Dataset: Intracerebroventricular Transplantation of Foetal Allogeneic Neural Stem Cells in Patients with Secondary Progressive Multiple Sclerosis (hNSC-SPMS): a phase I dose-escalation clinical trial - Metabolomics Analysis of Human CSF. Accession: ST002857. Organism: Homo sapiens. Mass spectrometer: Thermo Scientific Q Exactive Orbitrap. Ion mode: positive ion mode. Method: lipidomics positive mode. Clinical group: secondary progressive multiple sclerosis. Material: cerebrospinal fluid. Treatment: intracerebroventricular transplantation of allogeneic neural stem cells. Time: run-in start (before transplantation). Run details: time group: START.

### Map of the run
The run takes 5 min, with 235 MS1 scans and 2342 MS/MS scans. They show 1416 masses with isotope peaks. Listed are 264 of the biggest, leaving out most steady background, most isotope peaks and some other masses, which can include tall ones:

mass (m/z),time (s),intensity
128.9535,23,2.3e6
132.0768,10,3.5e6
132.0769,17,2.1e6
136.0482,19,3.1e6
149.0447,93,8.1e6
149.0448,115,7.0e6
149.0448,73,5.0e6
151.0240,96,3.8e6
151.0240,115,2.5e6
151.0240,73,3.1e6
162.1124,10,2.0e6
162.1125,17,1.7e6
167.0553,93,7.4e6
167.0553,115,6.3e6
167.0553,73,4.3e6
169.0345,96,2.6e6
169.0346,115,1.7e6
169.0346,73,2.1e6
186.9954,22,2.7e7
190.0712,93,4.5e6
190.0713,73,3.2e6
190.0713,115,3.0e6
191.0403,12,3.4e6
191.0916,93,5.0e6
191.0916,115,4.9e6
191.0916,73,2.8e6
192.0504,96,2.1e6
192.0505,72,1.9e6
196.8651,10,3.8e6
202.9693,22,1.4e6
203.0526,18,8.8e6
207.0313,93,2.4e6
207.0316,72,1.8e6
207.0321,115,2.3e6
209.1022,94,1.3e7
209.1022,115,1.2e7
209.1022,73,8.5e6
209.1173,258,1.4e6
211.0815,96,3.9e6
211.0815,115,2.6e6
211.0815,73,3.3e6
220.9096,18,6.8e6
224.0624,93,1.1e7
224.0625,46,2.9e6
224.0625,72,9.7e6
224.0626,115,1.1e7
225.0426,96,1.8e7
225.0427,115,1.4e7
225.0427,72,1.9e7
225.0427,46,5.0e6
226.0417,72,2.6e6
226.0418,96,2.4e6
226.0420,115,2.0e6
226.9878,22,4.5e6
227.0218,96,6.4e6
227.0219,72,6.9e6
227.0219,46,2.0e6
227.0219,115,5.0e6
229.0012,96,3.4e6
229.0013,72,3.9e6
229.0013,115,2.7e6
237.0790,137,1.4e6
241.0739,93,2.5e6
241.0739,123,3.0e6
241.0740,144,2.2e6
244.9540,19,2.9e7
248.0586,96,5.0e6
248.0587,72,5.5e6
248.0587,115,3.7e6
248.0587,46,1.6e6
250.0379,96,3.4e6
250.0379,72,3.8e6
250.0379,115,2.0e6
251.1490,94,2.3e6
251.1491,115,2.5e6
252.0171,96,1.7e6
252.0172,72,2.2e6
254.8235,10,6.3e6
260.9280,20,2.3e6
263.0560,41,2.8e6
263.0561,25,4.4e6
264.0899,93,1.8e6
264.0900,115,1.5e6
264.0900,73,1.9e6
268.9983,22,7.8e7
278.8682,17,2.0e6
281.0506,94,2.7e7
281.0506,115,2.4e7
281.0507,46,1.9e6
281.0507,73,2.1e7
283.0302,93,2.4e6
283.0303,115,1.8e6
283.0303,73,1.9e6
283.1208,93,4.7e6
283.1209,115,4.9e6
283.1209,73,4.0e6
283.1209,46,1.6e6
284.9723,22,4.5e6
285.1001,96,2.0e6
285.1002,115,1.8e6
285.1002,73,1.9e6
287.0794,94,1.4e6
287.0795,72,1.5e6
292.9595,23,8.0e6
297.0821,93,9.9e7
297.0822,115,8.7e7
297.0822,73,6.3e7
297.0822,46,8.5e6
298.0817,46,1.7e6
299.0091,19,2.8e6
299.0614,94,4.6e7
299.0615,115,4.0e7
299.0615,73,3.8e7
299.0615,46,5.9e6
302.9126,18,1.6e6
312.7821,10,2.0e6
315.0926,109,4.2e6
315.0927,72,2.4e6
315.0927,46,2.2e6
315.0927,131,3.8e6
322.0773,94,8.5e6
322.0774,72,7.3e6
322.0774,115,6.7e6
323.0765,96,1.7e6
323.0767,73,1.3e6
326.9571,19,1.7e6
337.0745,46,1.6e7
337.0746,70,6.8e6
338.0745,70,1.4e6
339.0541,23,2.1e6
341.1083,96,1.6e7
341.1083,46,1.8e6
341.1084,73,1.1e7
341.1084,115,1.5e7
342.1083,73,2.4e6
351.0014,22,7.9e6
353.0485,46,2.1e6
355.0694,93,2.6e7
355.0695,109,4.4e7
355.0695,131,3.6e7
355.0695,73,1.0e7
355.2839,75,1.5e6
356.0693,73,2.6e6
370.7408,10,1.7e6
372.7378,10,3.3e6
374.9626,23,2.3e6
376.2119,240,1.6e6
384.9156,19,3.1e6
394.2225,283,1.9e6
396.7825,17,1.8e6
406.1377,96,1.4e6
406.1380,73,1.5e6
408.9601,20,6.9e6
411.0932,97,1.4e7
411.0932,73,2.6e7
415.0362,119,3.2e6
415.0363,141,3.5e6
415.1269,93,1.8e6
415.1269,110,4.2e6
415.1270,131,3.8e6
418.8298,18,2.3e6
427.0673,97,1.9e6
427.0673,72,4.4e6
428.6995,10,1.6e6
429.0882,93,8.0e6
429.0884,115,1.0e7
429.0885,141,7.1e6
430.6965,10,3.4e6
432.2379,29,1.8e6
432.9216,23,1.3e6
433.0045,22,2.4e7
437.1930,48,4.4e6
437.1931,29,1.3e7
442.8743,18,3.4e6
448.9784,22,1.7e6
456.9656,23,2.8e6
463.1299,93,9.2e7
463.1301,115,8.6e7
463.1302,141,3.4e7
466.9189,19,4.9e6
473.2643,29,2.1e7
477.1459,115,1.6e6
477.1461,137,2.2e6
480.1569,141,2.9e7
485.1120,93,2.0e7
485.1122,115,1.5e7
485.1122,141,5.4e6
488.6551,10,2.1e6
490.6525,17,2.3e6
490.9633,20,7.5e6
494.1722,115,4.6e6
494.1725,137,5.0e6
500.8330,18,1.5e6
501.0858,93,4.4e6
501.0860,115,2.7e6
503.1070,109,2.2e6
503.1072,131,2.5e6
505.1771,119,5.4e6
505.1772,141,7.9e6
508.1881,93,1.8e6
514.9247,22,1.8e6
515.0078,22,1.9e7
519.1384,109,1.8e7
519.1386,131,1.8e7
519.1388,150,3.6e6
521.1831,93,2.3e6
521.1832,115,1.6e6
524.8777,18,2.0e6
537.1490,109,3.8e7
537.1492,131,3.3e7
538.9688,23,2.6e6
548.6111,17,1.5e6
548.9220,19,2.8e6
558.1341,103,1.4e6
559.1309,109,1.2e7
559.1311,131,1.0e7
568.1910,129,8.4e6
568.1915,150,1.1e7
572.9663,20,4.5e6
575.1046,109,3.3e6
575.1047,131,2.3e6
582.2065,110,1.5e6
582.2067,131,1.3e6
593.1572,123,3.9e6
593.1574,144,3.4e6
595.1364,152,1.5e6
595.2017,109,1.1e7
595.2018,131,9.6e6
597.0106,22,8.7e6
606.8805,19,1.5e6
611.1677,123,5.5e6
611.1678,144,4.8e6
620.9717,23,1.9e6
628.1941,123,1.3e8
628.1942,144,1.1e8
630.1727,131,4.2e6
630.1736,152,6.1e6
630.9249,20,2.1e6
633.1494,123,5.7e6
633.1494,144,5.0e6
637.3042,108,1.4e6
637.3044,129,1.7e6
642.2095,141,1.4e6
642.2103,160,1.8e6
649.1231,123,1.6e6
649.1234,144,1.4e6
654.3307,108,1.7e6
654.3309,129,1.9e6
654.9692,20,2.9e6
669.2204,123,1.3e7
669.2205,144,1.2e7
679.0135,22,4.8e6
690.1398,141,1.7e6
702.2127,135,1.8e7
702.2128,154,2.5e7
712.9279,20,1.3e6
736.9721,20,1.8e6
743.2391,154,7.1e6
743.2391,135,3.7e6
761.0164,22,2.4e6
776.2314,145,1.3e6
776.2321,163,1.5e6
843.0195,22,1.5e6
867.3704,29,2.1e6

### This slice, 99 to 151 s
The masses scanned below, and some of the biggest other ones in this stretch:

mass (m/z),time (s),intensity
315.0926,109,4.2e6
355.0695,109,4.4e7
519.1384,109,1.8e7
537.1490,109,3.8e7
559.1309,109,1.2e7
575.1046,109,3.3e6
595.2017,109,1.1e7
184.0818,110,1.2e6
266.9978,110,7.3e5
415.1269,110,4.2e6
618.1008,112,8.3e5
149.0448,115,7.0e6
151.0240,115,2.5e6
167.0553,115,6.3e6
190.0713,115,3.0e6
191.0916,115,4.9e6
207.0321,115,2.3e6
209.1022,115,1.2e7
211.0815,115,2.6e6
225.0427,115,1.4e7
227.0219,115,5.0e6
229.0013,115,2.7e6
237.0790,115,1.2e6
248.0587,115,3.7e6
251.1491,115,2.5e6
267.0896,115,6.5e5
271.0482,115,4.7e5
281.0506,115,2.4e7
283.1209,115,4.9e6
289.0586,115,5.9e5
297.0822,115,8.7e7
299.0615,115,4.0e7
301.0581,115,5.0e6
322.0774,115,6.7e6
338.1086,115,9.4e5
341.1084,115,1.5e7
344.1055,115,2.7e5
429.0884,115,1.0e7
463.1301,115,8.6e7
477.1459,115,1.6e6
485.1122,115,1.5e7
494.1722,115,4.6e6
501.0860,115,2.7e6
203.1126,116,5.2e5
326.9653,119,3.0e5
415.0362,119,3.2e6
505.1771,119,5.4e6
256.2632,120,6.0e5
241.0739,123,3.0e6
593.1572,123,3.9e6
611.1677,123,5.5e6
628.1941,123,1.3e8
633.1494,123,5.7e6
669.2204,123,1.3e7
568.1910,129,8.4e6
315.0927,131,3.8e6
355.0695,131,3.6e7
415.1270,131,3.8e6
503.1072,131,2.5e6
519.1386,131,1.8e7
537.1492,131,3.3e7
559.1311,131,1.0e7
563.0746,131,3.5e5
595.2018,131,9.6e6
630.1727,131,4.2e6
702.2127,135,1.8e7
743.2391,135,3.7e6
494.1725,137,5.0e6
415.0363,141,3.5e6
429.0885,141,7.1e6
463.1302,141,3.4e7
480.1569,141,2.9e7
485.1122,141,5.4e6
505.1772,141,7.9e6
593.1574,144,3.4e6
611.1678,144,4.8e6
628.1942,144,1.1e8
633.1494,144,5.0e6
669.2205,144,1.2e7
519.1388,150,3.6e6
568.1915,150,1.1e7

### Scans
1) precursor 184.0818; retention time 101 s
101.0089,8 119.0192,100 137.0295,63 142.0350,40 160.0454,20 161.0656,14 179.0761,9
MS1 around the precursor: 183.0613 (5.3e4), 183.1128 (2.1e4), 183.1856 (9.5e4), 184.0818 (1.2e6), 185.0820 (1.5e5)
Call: Reads as magnesium adduct ion (MgC7H14NO3+). (p = 0.67)

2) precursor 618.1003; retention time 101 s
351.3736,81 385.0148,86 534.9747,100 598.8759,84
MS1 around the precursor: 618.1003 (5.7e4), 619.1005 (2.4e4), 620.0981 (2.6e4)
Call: Likely inorganic or metal-containing ion. This scan alone may not settle the call. (p = 0.78)

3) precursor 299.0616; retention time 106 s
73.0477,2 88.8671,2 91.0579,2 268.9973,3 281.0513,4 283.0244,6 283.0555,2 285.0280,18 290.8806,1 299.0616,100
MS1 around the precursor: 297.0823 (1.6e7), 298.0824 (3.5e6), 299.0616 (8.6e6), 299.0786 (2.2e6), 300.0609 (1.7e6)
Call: Likely metal adduct ion. (p = 0.52)

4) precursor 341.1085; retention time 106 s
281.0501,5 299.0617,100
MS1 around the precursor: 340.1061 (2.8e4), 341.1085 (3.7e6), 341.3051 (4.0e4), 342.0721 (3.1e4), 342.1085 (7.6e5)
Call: Likely siloxane background ion. (p = 0.95)

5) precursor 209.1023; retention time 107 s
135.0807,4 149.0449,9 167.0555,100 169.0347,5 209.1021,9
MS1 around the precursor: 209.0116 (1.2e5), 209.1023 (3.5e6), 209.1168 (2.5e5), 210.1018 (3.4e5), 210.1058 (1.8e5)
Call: Best ion formula, uncertain: C8H17O6+. (p = 0.56).
Candidates for C8H16O6 [M+H]+, with the chance of each:
  19% propan-2-yl (2S,3R,4R)-2,3,4,5-tetrahydroxypentanoate, CC(C)OC(=O)C(O)C(O)C(O)CO
  81% none of these
Assigned peaks:
  149.0449 = C5H9O5+ (C3H8O lost)
  167.0555 = C5H11O6+ (C3H6 lost)
  209.1021 = C8H17O6+ precursor

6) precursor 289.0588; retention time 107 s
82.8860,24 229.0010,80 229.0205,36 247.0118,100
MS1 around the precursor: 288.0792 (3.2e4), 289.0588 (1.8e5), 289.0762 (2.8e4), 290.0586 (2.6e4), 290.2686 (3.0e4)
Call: Best ion formula, uncertain: C11H14ClN2O5+. This scan alone may not settle the call. (p = 0.79).
Assigned peaks:
  229.0010 = C8H6ClN2O4+ (C3H8O lost)
  247.0118 = C8H8ClN2O5+ (C3H6 lost)

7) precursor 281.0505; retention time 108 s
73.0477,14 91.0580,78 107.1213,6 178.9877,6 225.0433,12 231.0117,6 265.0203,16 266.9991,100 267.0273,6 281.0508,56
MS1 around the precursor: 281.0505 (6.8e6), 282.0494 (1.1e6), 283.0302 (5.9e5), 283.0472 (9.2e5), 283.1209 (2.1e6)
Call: Likely siloxane background ion. (p = 0.95)

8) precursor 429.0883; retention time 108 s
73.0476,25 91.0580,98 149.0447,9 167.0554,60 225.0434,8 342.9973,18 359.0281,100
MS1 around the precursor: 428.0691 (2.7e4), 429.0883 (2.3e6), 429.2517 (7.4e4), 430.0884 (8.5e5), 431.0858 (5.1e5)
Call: Likely siloxane background ion. (p = 0.95)

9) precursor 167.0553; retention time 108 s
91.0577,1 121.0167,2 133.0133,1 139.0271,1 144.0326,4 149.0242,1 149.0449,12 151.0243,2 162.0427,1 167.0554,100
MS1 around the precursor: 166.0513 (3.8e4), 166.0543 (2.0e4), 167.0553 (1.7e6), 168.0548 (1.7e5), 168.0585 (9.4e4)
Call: Comes out with scan 5, which has this ion among its fragments, so it may be a piece broken off in the ion source. Without that clue: [M+H]+ of C5H10O6; best candidate, uncertain: Xylonic acid, O=C(O)C(O)C(O)C(O)CO. (p = 0.70).
Candidates for C5H10O6 [M+H]+, with the chance of each:
  70% Xylonic acid, O=C(O)C(O)C(O)C(O)CO
  30% none of these
Assigned peaks:
  133.0133 = C4H5O5+
  149.0449 = C5H9O5+ (H2O lost)
  151.0243 = C4H7O6+ (CH4 lost)
  167.0554 = C5H11O6+ precursor

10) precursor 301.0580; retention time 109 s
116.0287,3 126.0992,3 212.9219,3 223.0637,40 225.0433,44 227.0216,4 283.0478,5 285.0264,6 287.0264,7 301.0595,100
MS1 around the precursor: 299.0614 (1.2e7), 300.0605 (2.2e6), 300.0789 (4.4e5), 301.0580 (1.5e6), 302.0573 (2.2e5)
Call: Likely siloxane background ion. (p = 0.95)

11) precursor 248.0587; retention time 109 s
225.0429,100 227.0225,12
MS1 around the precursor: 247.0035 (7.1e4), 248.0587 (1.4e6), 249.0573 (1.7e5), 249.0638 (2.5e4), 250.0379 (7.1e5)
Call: Likely siloxane background ion. (p = 0.95)

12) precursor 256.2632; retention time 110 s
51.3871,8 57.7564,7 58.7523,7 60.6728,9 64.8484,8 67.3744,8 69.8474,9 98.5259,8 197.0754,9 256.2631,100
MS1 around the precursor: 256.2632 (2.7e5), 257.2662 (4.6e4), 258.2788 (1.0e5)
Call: Best ion formula, uncertain: C16H34NO+. This scan alone may not settle the call.

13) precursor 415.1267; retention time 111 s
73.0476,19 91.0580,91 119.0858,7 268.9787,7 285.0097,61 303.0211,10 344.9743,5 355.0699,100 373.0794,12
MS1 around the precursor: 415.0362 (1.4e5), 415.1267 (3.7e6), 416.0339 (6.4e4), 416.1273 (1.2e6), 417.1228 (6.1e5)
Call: Likely siloxane background ion. (p = 0.95)

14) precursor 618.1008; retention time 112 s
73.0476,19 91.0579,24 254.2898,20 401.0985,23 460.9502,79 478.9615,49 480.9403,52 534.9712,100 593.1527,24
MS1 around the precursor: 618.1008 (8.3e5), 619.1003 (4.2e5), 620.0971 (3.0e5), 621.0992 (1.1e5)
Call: Likely inorganic or metal-containing ion. (p = 0.80)

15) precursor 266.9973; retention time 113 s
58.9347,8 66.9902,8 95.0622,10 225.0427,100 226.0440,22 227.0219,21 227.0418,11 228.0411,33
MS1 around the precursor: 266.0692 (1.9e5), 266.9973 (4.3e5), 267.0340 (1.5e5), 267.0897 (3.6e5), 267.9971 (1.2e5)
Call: Likely siloxane background ion. (p = 0.95) The spectrum may be mixed.

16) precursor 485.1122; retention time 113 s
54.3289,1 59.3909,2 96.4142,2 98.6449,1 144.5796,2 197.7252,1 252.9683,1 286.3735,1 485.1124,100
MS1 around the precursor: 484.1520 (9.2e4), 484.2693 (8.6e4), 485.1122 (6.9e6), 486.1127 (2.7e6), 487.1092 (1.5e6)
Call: Ion formula C23H21F3N2NaO3S+; adduct and structure open. Another ion of the same compound would help confirm this.

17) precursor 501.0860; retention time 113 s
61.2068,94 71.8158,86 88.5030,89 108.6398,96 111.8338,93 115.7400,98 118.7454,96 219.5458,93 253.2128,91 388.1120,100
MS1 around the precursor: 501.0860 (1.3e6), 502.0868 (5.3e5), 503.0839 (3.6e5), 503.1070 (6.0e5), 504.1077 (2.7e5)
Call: Elutes with scan 16, and the two masses fit one molecule, C23H21F3N2O3S, as [M+Na]+ there and [M+K]+ here. So this ion is probably C23H21F3KN2O3S+.

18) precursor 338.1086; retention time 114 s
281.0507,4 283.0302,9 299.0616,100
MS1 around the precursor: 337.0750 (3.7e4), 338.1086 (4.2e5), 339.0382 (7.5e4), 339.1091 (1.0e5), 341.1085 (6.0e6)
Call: Likely siloxane background ion. (p = 0.95)

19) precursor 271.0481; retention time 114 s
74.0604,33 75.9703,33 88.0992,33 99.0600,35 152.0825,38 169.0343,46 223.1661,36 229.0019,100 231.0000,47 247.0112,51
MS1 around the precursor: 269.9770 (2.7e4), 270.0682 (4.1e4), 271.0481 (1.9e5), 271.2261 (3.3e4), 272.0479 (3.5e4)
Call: Best ion formula, uncertain: C11H12ClN2O4+. Another ion of the same compound would help confirm this. Much of the strong signal is not assigned to this ion.

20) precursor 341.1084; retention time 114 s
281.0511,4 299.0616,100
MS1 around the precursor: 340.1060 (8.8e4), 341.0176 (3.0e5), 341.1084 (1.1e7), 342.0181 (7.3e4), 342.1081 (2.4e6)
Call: Likely siloxane background ion. (p = 0.95)

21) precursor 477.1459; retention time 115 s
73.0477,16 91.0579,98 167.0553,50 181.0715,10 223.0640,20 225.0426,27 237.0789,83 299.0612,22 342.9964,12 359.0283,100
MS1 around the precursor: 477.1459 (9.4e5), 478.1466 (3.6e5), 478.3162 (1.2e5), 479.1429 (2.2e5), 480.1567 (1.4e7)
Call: Likely siloxane background ion. (p = 0.95)

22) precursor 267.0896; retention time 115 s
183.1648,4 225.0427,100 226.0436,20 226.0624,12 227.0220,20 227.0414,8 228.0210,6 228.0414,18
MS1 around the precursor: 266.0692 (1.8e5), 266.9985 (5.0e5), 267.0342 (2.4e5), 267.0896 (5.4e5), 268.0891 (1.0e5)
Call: Likely siloxane background ion. (p = 0.95) The spectrum may be mixed.

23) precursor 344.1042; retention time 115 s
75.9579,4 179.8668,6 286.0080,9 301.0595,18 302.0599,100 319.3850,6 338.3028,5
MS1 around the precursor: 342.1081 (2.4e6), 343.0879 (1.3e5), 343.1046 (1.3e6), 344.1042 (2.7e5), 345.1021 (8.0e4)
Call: Tentative formulas, best first: C18H19NO4P+, score 0.12.

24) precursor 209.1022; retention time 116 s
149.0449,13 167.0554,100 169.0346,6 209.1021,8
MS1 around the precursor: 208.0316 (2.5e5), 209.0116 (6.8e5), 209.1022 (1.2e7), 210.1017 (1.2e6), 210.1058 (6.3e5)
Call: Best ion formula, uncertain: C8H17O6+. (p = 0.56).
Candidates for C8H16O6 [M+H]+, with the chance of each:
  19% propan-2-yl (2S,3R,4R)-2,3,4,5-tetrahydroxypentanoate, CC(C)OC(=O)C(O)C(O)C(O)CO
  81% none of these
Assigned peaks:
  149.0449 = C5H9O5+ (C3H8O lost)
  167.0554 = C5H11O6+ (C3H6 lost)
  209.1021 = C8H17O6+ precursor

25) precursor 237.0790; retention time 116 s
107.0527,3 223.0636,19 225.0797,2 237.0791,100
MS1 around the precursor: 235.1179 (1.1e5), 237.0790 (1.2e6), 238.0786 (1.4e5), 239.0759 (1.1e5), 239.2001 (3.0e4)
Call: Likely siloxane background ion. (p = 0.95)

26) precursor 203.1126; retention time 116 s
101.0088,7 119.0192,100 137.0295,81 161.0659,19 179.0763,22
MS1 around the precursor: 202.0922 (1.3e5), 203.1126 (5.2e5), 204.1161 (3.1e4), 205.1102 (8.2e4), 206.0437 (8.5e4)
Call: Reads as magnesium adduct ion (MgC8H19O4+). (p = 0.80)

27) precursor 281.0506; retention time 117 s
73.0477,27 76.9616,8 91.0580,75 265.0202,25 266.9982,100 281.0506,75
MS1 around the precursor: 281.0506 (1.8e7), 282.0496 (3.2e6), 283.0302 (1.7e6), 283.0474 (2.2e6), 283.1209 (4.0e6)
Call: Likely siloxane background ion. (p = 0.95)

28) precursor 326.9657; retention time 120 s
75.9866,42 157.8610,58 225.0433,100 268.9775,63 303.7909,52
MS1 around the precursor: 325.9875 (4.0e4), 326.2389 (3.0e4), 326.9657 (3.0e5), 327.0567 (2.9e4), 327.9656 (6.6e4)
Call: Likely inorganic or metal-containing ion. (p = 0.65)

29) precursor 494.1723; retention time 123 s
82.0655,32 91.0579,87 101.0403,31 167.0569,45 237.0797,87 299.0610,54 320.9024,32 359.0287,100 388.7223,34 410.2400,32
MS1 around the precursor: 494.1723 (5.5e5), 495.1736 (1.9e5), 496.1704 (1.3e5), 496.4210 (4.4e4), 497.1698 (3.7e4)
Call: Likely siloxane background ion. (p = 0.95)

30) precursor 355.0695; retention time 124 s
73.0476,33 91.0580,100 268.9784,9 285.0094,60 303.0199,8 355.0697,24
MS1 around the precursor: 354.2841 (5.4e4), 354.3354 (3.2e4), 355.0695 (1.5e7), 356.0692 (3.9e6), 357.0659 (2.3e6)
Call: Likely siloxane background ion. (p = 0.95)

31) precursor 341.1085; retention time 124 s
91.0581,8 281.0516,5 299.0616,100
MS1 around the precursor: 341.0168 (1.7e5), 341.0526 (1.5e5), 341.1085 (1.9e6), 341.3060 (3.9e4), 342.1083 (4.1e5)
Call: Likely siloxane background ion. (p = 0.95)

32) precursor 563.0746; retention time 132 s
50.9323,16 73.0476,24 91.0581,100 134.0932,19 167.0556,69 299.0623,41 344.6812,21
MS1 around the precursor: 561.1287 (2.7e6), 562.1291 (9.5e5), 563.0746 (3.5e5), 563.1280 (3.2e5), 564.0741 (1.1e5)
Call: Likely siloxane background ion. (p = 0.95) The spectrum may be mixed.

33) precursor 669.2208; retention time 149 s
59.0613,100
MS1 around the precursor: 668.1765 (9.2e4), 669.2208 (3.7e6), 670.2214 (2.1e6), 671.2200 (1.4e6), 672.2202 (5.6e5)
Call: Tentative formulas, best first: C38H34N2NaO8+, score 0.14.

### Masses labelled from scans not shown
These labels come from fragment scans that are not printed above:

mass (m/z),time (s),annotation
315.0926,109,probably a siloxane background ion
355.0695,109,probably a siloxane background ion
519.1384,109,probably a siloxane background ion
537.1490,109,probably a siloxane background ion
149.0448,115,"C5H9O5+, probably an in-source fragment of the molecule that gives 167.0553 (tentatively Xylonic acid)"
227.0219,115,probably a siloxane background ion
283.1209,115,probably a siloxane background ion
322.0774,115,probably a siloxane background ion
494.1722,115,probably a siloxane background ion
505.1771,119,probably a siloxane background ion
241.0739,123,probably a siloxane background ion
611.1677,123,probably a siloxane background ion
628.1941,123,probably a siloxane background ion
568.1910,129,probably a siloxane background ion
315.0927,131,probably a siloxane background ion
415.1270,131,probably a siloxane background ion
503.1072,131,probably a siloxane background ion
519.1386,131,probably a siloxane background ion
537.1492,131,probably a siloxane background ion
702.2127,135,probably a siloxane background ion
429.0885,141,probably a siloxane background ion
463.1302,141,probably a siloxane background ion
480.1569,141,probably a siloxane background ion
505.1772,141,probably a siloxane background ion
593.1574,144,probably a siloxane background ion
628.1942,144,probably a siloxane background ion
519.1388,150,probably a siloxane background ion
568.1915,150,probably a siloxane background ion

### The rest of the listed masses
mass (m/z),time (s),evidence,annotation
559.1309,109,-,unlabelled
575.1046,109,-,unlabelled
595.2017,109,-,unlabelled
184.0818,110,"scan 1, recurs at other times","probably a magnesium adduct ion (perhaps background, or a peak's tail)"
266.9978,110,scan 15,probably a siloxane background ion
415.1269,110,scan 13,probably a siloxane background ion
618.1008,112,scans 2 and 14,probably an inorganic or metal-containing ion
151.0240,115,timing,probably an in-source fragment of the molecule that gives 167.0553 (tentatively Xylonic acid)
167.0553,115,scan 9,"tentatively Xylonic acid, C5H10O6 [M+H]+"
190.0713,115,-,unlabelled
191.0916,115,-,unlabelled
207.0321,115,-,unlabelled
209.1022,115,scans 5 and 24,tentatively C8H17O6+
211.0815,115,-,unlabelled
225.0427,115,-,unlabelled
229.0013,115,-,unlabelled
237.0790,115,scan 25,probably a siloxane background ion
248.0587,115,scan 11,probably a siloxane background ion
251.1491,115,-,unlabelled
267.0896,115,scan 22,probably a siloxane background ion
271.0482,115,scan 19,tentatively C11H12ClN2O4+ (the spectrum may be mixed)
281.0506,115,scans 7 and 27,probably a siloxane background ion
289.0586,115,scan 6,tentatively C11H14ClN2O5+
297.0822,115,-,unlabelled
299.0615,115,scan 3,probably a metal adduct ion
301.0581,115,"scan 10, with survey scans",probably an isotope peak of 299.0615
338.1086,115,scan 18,probably a siloxane background ion
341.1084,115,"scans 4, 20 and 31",probably a siloxane background ion
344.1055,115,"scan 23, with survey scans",probably an isotope peak of 341.1084
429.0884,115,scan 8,probably a siloxane background ion
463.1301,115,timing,probably [M+H]+ of the molecule that gives 485.1122 (C23H21F3N2O3S)
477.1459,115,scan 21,probably a siloxane background ion
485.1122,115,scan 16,"probably C23H21F3N2NaO3S+, which with 463.1301 and 501.0860 fits [M+Na]+ of C23H21F3N2O3S"
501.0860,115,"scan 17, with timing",probably [M+K]+ of the molecule that gives 485.1122 (C23H21F3N2O3S)
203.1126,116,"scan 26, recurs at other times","probably a magnesium adduct ion (perhaps background, or a peak's tail)"
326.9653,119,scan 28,probably an inorganic or metal-containing ion
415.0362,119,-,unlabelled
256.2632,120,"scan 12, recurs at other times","tentatively C16H34NO+ (perhaps background, or a peak's tail)"
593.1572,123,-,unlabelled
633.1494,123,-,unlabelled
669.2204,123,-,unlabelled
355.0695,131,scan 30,probably a siloxane background ion
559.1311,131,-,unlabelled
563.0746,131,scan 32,probably a siloxane background ion
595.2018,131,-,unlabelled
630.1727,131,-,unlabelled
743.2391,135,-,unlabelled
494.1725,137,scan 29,probably a siloxane background ion
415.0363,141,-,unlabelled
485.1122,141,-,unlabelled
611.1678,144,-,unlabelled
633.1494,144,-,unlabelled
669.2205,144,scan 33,unlabelled

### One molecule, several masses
- At 115 s, 3 masses probably come from one molecule, tentatively Xylonic acid (C5H10O6): 167.0553 [M+H]+, 149.0448 fragment and 151.0240 fragment.
- At 115 s, 3 masses probably come from one molecule, C23H21F3N2O3S: 485.1122 [M+Na]+, 463.1301 [M+H]+ and 501.0860 [M+K]+.